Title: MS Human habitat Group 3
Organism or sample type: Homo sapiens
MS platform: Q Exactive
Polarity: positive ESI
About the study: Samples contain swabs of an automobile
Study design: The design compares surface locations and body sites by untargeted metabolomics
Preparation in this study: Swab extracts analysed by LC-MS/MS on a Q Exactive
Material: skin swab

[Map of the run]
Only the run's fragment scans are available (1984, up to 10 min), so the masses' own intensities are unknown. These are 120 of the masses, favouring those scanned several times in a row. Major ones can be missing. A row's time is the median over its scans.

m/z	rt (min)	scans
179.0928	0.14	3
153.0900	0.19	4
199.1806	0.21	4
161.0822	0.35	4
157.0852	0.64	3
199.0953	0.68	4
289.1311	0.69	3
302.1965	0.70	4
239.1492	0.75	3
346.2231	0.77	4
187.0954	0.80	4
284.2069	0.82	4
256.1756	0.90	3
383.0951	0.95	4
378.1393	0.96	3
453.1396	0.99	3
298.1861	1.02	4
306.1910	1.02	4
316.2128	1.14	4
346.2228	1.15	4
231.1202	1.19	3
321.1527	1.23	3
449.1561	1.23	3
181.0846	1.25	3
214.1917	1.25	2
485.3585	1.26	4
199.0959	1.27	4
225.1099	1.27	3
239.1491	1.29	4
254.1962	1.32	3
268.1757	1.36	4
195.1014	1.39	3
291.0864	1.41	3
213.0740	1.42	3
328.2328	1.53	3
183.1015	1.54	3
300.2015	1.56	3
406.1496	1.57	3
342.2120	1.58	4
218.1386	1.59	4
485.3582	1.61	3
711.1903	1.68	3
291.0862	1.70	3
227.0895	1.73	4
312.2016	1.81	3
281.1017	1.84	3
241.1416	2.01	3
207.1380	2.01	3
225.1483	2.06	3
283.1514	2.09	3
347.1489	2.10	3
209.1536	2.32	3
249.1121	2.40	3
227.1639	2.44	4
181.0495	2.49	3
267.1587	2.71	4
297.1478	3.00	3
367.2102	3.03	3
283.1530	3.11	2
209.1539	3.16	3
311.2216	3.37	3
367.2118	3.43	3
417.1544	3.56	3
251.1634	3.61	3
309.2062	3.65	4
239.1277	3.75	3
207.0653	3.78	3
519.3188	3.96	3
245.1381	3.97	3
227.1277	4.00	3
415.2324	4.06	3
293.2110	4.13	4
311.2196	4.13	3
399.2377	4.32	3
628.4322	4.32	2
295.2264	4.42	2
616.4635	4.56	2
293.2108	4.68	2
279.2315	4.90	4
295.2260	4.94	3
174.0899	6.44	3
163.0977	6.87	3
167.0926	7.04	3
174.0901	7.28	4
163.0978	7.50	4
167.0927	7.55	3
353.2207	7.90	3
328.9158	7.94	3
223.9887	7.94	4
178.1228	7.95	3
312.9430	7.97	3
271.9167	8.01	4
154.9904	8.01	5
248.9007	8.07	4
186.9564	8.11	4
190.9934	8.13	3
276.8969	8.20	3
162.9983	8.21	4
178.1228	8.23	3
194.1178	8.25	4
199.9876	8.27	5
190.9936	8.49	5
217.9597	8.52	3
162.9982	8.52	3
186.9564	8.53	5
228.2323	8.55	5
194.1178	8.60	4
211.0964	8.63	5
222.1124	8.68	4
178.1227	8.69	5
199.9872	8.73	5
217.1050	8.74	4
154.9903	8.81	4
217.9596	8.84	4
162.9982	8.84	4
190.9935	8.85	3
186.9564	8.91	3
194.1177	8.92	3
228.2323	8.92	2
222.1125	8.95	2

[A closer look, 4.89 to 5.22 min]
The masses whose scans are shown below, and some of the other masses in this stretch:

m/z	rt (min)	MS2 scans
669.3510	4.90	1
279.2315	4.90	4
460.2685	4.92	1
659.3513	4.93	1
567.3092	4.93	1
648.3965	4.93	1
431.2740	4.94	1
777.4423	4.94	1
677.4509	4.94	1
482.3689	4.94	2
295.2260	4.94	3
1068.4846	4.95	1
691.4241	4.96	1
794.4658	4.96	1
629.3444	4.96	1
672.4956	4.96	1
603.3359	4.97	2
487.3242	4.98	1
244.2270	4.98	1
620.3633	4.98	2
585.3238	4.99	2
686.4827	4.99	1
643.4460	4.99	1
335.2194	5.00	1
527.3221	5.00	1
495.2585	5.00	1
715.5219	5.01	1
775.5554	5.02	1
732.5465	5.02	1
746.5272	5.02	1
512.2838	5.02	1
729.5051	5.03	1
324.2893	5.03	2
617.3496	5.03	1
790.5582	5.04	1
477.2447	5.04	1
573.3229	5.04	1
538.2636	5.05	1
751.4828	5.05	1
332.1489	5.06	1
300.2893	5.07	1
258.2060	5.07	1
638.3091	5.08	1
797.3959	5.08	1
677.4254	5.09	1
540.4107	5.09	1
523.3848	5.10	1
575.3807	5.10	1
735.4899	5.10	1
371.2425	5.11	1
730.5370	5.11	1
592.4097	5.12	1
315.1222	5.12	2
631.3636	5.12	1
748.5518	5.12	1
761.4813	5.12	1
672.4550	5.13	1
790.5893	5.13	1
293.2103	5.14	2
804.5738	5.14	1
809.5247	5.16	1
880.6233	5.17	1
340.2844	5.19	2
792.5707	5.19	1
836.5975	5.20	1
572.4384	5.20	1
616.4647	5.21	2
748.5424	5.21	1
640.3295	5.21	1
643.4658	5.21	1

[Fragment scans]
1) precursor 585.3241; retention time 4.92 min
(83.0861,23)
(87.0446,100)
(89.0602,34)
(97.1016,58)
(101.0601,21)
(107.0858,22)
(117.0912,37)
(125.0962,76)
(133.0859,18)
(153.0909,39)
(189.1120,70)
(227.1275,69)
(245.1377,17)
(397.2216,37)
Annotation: Best ion formula, uncertain: C30H49O11+. Another ion of the same compound would help confirm this. (p = 0.73)

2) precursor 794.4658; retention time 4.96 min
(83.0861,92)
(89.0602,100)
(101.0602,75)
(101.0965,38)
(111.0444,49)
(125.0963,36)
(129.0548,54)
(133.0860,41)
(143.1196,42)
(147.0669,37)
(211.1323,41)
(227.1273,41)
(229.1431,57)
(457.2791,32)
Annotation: Fragments with one fitting formula: 129.0548 C6H9O3+, 111.0444 C6H7O2+, 101.0602 C5H9O2+, 89.0602 C4H9O2+, 83.0861 C6H11+.

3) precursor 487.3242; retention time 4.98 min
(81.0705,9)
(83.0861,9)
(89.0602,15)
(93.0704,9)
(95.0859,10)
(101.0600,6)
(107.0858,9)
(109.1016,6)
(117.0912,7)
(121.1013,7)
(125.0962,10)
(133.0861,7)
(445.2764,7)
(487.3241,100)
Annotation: Neutral losses: C3H6 to 445.2764. C24H48NaO8+; most likely C24H48O8 as [M+Na]+. No structure assigned. Another ion of the same compound would help confirm this. (p = 0.74)

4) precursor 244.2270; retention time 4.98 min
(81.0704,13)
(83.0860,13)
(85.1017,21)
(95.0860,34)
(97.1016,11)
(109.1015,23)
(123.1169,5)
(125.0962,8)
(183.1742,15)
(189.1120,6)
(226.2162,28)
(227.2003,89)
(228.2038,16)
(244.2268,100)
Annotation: Neutral losses: NH3 to 227.2003, H2O to 226.2162. [M+H]+ of C14H29NO2; a weak lead is N-lauroylethanolamine, CCCCCCCCCCCC(=O)NCCO or something close to it. (p = 0.52) Class: Organonitrogen compounds.

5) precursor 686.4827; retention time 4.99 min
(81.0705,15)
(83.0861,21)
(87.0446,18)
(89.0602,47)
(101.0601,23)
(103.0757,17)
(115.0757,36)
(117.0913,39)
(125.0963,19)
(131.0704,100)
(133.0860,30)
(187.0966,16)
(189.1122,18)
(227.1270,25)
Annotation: Peaks explained: 227.1270 C12H19O4+, 131.0704 C6H11O3+, 117.0913 C6H13O2+, 115.0757 C6H11O2+. [M+NH4]+ of C37H64O10; a weak lead is MONENSIN SODIUM (monensin A is shown), CCC1(O)OC(C2CC(C)C(C3(CC)CCC(C4(C)CCC5(CC(O)C(C)C(C(C)C(OC)C(C)C(=O)O)O5)O4)O3)O2)C(C)CC1C or something close to it. (p = 0.58).
Chance of each structure for C37H64O10 [M+NH4]+:
MONENSIN SODIUM (monensin A is shown), CCC1(O)OC(C2CC(C)C(C3(CC)CCC(C4(C)CCC5(CC(O)C(C)C(C(C)C(OC)C(C)C(=O)O)O5)O4)O3)O2)C(C)CC1C, p=18%
CCC1(C2OC(C3OC(O)(CO)C(C)CC3C)CC2C)CCC(C2(C)CCC3(CC(C)C(C)C(C(C)C(OC)C(C)C(=O)O)O3)O2)O1, p=6%
CCC1(C2OC(C3OC(C)(CO)C(C)CC3C)CC2C)CCC(C2(C)CCC3(CC(O)C(C)C(C(C)C(OC)C(C)C(=O)O)O3)O2)O1, p=4%
CCC1(C2OC(C3OC(O)(CO)C(C)CC3C)CC2C)CCC(C2(C)CCC3(CC(O)C(C)C(C(C)C(OC)C(C)C(C)=O)O3)O2)O1, p=4%
not listed, p=68%

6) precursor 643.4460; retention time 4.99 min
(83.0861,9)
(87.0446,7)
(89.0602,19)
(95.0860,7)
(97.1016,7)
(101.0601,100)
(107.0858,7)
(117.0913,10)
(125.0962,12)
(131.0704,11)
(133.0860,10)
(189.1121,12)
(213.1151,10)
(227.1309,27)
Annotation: Fragments with one fitting formula: 117.0913 C6H13O2+, 101.0601 C5H9O2+, 89.0602 C4H9O2+, 87.0446 C4H7O2+, 83.0861 C6H11+. Ranked ion formulas (unconfirmed): C41H59N2O4+ 0.11.

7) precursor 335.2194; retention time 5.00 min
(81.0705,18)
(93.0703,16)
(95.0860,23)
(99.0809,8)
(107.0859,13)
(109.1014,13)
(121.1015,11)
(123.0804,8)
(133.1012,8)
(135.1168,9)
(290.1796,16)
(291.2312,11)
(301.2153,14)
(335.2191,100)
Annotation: Neutral losses: CO2 to 291.2312. Fragments with one fitting formula: 109.1014 C8H13+, 107.0859 C8H11+, 95.0860 C7H11+, 93.0703 C7H9+, 81.0705 C6H9+.

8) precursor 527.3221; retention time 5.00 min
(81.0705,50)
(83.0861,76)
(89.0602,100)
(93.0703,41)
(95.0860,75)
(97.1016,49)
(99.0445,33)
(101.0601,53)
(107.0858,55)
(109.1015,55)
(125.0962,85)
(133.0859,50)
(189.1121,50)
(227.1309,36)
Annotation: Best ion formula, uncertain: C28H47O9+. Another ion of the same compound would help confirm this. (p = 0.58)

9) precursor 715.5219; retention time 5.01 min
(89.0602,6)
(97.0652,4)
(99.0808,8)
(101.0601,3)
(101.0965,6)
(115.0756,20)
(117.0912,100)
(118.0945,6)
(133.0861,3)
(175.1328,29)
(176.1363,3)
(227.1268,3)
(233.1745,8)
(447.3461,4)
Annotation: Fragment formulas: 175.1328 C9H19O3+, 117.0912 C6H13O2+. Tentatively PPG (12), CC(O)COC(C)COC(C)COC(C)COC(C)COC(C)COC(C)COC(C)COC(C)COC(C)COC(C)COC(C)CO (C36H74O13, [M+H]+). (p = 0.67). Class: Organooxygen compounds.
Chance of each structure for C36H74O13 [M+H]+:
PPG (12), CC(O)COC(C)COC(C)COC(C)COC(C)COC(C)COC(C)COC(C)COC(C)COC(C)COC(C)COC(C)CO, p=67%
not listed, p=33%

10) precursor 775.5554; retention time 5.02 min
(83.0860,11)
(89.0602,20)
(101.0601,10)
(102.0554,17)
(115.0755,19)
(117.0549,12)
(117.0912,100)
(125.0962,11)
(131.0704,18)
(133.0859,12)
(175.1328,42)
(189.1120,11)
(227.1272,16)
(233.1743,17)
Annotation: Fragments with one fitting formula: 117.0912 C6H13O2+, 117.0549 C5H9O3+, 115.0755 C6H11O2+, 102.0554 C4H8NO2+, 89.0602 C4H9O2+.

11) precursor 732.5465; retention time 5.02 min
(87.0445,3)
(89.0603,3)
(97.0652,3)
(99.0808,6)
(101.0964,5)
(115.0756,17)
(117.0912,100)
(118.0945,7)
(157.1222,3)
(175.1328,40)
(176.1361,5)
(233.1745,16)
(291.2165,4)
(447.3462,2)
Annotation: Appears at about the same time as scan 9, and together they fit one molecule, C36H74O13, as [M+H]+ there and [M+NH4]+ here. Tentatively PPG (12), CC(O)COC(C)COC(C)COC(C)COC(C)COC(C)COC(C)COC(C)COC(C)COC(C)COC(C)COC(C)CO (C36H74O13, [M+NH4]+). (p = 0.69). Class: Organooxygen compounds.
Chance of each structure for C36H74O13 [M+NH4]+:
PPG (12), CC(O)COC(C)COC(C)COC(C)COC(C)COC(C)COC(C)COC(C)COC(C)COC(C)COC(C)COC(C)CO, p=69%
OCCCOCCCOCCCOCCCOCCCOCCCOCCCOCCCOCCCOCCCOCCCOCCCO, p=5%
not listed, p=26%

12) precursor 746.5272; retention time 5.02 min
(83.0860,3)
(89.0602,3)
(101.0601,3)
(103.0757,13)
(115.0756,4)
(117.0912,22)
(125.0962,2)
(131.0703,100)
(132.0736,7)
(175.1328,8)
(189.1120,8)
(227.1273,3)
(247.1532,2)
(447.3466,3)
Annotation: Fragment formulas: 131.0703 C6H11O3+, 117.0912 C6H13O2+. C36H76NO14+; most likely C36H72O14 as [M+NH4]+. No structure assigned. (p = 0.73).
Chance of each structure for C36H72O14 [M+NH4]+:
CC(O)COC(C)COC(C)COC(C)COC(C)COC(C)COC(C)COC(C)COC(C)COC(C)COC(C)COC(C)C(=O)O (in silico), p=10%
CC(O)COC(C)COC(C)COC(C)COC(C)COC(C)COC(C)COC(C)COC(C)COC(C)COC(C)COCCC(=O)O, p=5%
not listed, p=85%

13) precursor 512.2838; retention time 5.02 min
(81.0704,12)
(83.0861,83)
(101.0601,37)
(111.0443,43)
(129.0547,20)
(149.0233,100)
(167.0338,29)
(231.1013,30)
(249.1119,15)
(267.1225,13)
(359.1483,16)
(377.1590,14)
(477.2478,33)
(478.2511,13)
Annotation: Neutral losses: H2O + NH3 to 477.2478. Best ion formula, uncertain: C26H42NO9+. (p = 0.55).
Chance of each structure for C26H38O9 [M+NH4]+:
O=C(O)CCCCC(=O)OCCCCCCOC(=O)c1ccc(C(=O)OCCCCCCO)cc1, p=24%
not listed, p=76%

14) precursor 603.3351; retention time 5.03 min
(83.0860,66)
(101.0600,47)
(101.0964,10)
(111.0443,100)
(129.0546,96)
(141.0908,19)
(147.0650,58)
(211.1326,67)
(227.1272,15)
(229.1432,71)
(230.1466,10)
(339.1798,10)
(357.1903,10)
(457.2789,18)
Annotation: Neutral losses: C6H10O4 to 457.2789. Best ion formula, uncertain: C30H51O12+.

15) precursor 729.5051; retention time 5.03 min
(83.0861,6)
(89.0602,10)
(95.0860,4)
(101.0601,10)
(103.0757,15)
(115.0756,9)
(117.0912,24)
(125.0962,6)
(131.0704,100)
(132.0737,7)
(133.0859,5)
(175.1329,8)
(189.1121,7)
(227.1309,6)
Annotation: Fragments with one fitting formula: 117.0912 C6H13O2+, 115.0756 C6H11O2+, 103.0757 C5H11O2+, 101.0601 C5H9O2+, 89.0602 C4H9O2+. Ranked ion formulas (unconfirmed): C42H69N2O8+ 0.11.

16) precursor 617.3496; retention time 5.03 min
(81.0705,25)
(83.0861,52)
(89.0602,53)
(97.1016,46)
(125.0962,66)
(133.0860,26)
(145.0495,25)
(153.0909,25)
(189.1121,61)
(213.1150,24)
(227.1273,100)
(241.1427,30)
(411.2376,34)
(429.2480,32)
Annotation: Best ion formula, uncertain: C31H53O12+.

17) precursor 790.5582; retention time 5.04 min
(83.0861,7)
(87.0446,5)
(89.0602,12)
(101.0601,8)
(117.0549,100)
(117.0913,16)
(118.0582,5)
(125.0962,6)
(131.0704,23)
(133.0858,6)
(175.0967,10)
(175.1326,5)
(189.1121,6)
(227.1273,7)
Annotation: Fragments with one fitting formula: 117.0913 C6H13O2+, 117.0549 C5H9O3+, 101.0601 C5H9O2+, 89.0602 C4H9O2+, 83.0861 C6H11+.

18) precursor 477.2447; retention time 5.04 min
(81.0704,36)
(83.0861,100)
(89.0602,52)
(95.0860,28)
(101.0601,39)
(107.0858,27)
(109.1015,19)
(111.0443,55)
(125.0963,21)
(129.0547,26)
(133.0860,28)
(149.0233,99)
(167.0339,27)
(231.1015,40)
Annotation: Fragments with one fitting formula: 111.0443 C6H7O2+, 101.0601 C5H9O2+, 89.0602 C4H9O2+, 83.0861 C6H11+, 81.0704 C6H9+.

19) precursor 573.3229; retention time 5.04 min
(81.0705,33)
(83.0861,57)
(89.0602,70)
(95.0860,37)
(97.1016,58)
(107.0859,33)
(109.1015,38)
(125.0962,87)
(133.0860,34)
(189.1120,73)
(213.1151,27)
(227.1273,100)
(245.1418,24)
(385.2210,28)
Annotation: Best ion formula, uncertain: C25H45N6O9+. This spectrum alone may not be enough to confirm it. (p = 0.51)

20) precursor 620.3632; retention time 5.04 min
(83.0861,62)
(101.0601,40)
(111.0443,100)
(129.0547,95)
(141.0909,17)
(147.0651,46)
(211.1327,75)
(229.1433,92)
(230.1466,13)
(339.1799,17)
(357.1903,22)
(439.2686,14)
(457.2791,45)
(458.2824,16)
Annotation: Fragment formulas: 229.1433 C12H21O4+, 129.0547 C6H9O3+, 111.0443 C6H7O2+. C30H54NO12+; most likely C30H50O12 as [M+NH4]+. No structure assigned. (p = 0.83).
Chance of each structure for C30H50O12 [M+NH4]+:
O=C(O)CCCCC(=O)OCCCCCCOC(=O)CCCCC(=O)OCCCCCCOC(=O)CCCCC(=O)O (in silico), p=21%
not listed, p=79%

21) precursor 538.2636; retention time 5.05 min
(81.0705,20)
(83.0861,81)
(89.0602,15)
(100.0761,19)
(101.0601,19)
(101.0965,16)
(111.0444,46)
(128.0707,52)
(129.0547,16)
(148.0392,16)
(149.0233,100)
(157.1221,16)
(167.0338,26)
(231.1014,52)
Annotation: Ranked ion formulas (unconfirmed): C27H40NO10+ 0.87. Under C27H40NO10+: peaks explained: 231.1014 C14H15O3+, 167.0338 C8H7O4+, 149.0233 C8H5O3+, 128.0707 C6H10NO2+, 111.0444 C6H7O2+, 83.0861 C6H11+.

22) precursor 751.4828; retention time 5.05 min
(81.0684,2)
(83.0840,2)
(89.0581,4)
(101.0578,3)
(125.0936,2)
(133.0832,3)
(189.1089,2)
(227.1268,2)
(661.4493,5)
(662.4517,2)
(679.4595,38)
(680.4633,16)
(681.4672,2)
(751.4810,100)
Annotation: Elutes with scan 12, and the two masses fit one molecule, C36H72O14, as [M+NH4]+ there and [M+Na]+ here. So this ion is probably C36H72NaO14+.

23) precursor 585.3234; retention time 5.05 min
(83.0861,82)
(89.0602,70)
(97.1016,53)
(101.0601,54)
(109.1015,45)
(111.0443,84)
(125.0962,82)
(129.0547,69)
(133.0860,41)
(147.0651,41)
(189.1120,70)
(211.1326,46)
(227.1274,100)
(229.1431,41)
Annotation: Fragments with one fitting formula: 111.0443 C6H7O2+, 101.0601 C5H9O2+, 97.1016 C7H13+, 89.0602 C4H9O2+, 83.0861 C6H11+.

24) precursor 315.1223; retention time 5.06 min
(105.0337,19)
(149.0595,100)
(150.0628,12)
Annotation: Tentatively Diethylene glycol dibenzoate, O=C(OCCOCCOC(=O)c1ccccc1)c1ccccc1 (C18H18O5, [M+H]+). (p = 0.54).
Chance of each structure for C18H18O5 [M+H]+:
Diethylene glycol dibenzoate, O=C(OCCOCCOC(=O)c1ccccc1)c1ccccc1, p=54%
not listed, p=46%

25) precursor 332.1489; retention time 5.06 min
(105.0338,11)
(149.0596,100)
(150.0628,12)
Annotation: Elutes with scan 24, and the two masses fit one molecule, C18H18O5, as [M+H]+ there and [M+NH4]+ here. Assigned product ions: 149.0596 C9H9O2+, 105.0338 C7H5O+. Best structure, with high confidence: Diethylene glycol dibenzoate, O=C(OCCOCCOC(=O)c1ccccc1)c1ccccc1 (C18H18O5, [M+NH4]+). (p = 0.97). Class: Benzene and substituted derivatives.
Chance of each structure for C18H18O5 [M+NH4]+:
Diethylene glycol dibenzoate, O=C(OCCOCCOC(=O)c1ccccc1)c1ccccc1, p=97%
not listed, p=3%

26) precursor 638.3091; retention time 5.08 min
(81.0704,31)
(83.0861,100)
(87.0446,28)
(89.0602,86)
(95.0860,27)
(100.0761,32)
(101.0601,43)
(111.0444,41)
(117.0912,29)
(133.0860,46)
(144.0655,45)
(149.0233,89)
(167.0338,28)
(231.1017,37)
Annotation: Fragments with one fitting formula: 144.0655 C6H10NO3+, 111.0444 C6H7O2+, 101.0601 C5H9O2+, 89.0602 C4H9O2+, 83.0861 C6H11+. Ranked ion formulas (unconfirmed): C32H49NO10P+ 0.30.

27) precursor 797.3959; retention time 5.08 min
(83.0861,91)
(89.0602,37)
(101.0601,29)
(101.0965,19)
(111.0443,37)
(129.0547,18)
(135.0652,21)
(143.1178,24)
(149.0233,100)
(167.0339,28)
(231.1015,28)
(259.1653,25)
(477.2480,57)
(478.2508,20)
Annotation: Fragments with one fitting formula: 111.0443 C6H7O2+, 101.0965 C6H13O+, 101.0601 C5H9O2+, 89.0602 C4H9O2+, 83.0861 C6H11+.

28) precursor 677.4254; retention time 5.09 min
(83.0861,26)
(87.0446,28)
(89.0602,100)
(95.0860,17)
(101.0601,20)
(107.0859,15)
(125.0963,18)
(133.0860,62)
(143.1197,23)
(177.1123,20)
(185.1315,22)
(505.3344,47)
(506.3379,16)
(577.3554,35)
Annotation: Fragments with one fitting formula: 101.0601 C5H9O2+, 95.0860 C7H11+, 89.0602 C4H9O2+, 87.0446 C4H7O2+, 83.0861 C6H11+.

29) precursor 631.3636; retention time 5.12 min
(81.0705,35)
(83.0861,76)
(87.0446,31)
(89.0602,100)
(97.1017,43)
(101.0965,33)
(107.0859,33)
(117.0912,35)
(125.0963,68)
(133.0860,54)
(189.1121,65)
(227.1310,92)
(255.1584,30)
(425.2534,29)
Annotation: Fragments with one fitting formula: 117.0912 C6H13O2+, 97.1017 C7H13+, 89.0602 C4H9O2+, 83.0861 C6H11+, 81.0705 C6H9+.

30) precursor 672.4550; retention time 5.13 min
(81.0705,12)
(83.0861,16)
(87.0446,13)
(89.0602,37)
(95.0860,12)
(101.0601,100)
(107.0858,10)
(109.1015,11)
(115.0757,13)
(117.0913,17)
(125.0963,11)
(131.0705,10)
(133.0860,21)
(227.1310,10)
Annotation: Best ion formula, uncertain: C32H66NO13+. This spectrum alone may not be enough to confirm it. (p = 0.56)

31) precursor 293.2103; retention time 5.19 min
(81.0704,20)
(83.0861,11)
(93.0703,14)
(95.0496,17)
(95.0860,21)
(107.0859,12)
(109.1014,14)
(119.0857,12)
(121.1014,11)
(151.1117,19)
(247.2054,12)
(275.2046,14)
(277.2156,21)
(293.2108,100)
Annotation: Neutral losses: CH2O2 to 247.2054. Assigned ions: 95.0860 C7H11+, 81.0704 C6H9+. The ion is C18H29O3+. (p = 1.00) Class: Fatty Acyls.

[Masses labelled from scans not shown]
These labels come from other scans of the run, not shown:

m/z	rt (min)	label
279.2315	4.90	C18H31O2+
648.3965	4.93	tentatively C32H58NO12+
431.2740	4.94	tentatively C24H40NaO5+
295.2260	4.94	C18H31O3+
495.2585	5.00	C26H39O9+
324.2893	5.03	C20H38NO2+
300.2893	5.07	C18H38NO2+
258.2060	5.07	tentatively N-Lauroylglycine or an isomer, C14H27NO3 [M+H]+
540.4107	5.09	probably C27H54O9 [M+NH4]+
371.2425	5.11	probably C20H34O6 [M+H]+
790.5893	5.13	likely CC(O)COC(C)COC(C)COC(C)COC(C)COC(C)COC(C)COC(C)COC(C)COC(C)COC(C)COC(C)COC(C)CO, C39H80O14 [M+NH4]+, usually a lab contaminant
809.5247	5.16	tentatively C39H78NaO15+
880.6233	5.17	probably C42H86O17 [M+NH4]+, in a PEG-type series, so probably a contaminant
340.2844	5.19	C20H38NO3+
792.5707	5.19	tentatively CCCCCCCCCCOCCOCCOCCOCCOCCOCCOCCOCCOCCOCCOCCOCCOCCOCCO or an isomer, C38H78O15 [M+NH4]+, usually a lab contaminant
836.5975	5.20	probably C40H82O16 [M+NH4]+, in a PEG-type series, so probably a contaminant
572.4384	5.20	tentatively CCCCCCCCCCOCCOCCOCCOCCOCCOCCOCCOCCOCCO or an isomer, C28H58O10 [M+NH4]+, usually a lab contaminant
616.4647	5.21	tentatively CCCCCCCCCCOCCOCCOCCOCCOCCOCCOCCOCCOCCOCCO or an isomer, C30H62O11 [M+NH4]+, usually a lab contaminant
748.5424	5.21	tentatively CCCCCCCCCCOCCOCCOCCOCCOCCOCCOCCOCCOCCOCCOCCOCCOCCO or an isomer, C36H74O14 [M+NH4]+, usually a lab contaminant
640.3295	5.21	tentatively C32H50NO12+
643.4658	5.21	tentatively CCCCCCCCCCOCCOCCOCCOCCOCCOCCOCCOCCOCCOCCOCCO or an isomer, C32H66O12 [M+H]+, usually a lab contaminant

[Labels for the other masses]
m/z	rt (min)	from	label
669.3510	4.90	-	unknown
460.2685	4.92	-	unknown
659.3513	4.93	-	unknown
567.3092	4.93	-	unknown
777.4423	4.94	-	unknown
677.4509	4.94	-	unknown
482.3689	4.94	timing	probably [M+NH4]+ of the molecule that gives 487.3242 (C24H48O8)
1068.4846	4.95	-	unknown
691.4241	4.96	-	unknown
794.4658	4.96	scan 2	unknown
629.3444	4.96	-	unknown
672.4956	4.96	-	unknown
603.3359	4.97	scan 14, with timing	probably [M+H]+ of the molecule that gives 620.3633 (C30H50O12)
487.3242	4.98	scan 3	probably C24H48O8 [M+Na]+
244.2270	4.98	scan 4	tentatively N-lauroylethanolamine or an isomer, C14H29NO2 [M+H]+
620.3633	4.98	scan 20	probably C30H50O12 [M+NH4]+
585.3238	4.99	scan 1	tentatively C30H49O11+
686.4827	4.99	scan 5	tentatively MONENSIN SODIUM (monensin A is shown) or an isomer, C37H64O10 [M+NH4]+
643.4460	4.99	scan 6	unknown
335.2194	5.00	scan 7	unknown
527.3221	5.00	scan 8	tentatively C28H47O9+
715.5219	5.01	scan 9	tentatively PPG (12), C36H74O13 [M+H]+, usually a lab contaminant
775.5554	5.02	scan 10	unknown
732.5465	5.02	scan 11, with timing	probably [M+NH4]+ of the molecule that gives 715.5219 (tentatively PPG (12)), usually a lab contaminant
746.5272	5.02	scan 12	probably C36H72O14 [M+NH4]+
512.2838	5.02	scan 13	tentatively C26H42NO9+
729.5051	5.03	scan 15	unknown
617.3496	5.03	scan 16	tentatively C31H53O12+
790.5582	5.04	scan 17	unknown
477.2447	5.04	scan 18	unknown
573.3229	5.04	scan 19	tentatively C25H45N6O9+
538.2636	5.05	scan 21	unknown
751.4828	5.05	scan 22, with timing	probably [M+Na]+ of the molecule that gives 746.5272 (C36H72O14)
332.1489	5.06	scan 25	Diethylene glycol dibenzoate, C18H18O5 [M+NH4]+, usually a lab contaminant
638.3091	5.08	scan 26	unknown
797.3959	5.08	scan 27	unknown
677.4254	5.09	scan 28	unknown
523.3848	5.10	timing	probably [M+H]+ of the molecule that gives 540.4107 (C27H54O9)
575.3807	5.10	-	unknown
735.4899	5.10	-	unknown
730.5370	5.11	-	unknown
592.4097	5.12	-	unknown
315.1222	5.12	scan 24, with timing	probably [M+H]+ of the molecule that gives 332.1489 (Diethylene glycol dibenzoate), usually a lab contaminant
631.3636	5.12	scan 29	unknown
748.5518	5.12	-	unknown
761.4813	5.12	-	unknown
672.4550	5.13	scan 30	tentatively C32H66NO13+
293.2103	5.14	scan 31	C18H29O3+
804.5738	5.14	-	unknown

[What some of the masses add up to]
- At 4.98 min, 2 masses probably come from one molecule, C24H48O8: 487.3242 [M+Na]+ and 482.3689 [M+NH4]+.
- At 4.98 min, 2 masses probably come from one molecule, C30H50O12: 620.3633 [M+NH4]+ and 603.3359 [M+H]+.
- At 5.01 min, 2 masses probably come from one molecule, tentatively PPG (12) (C36H74O13), usually a lab contaminant: 715.5219 [M+H]+ and 732.5465 [M+NH4]+.
- At 5.02 min, 2 masses probably come from one molecule, C36H72O14: 746.5272 [M+NH4]+ and 751.4828 [M+Na]+.
- At 5.06 min, 2 masses probably come from one molecule, Diethylene glycol dibenzoate (C18H18O5), usually a lab contaminant: 332.1489 [M+NH4]+ and 315.1222 [M+H]+.
- At 5.09 min, 2 masses probably come from one molecule, C27H54O9: 540.4107 [M+NH4]+ and 523.3848 [M+H]+.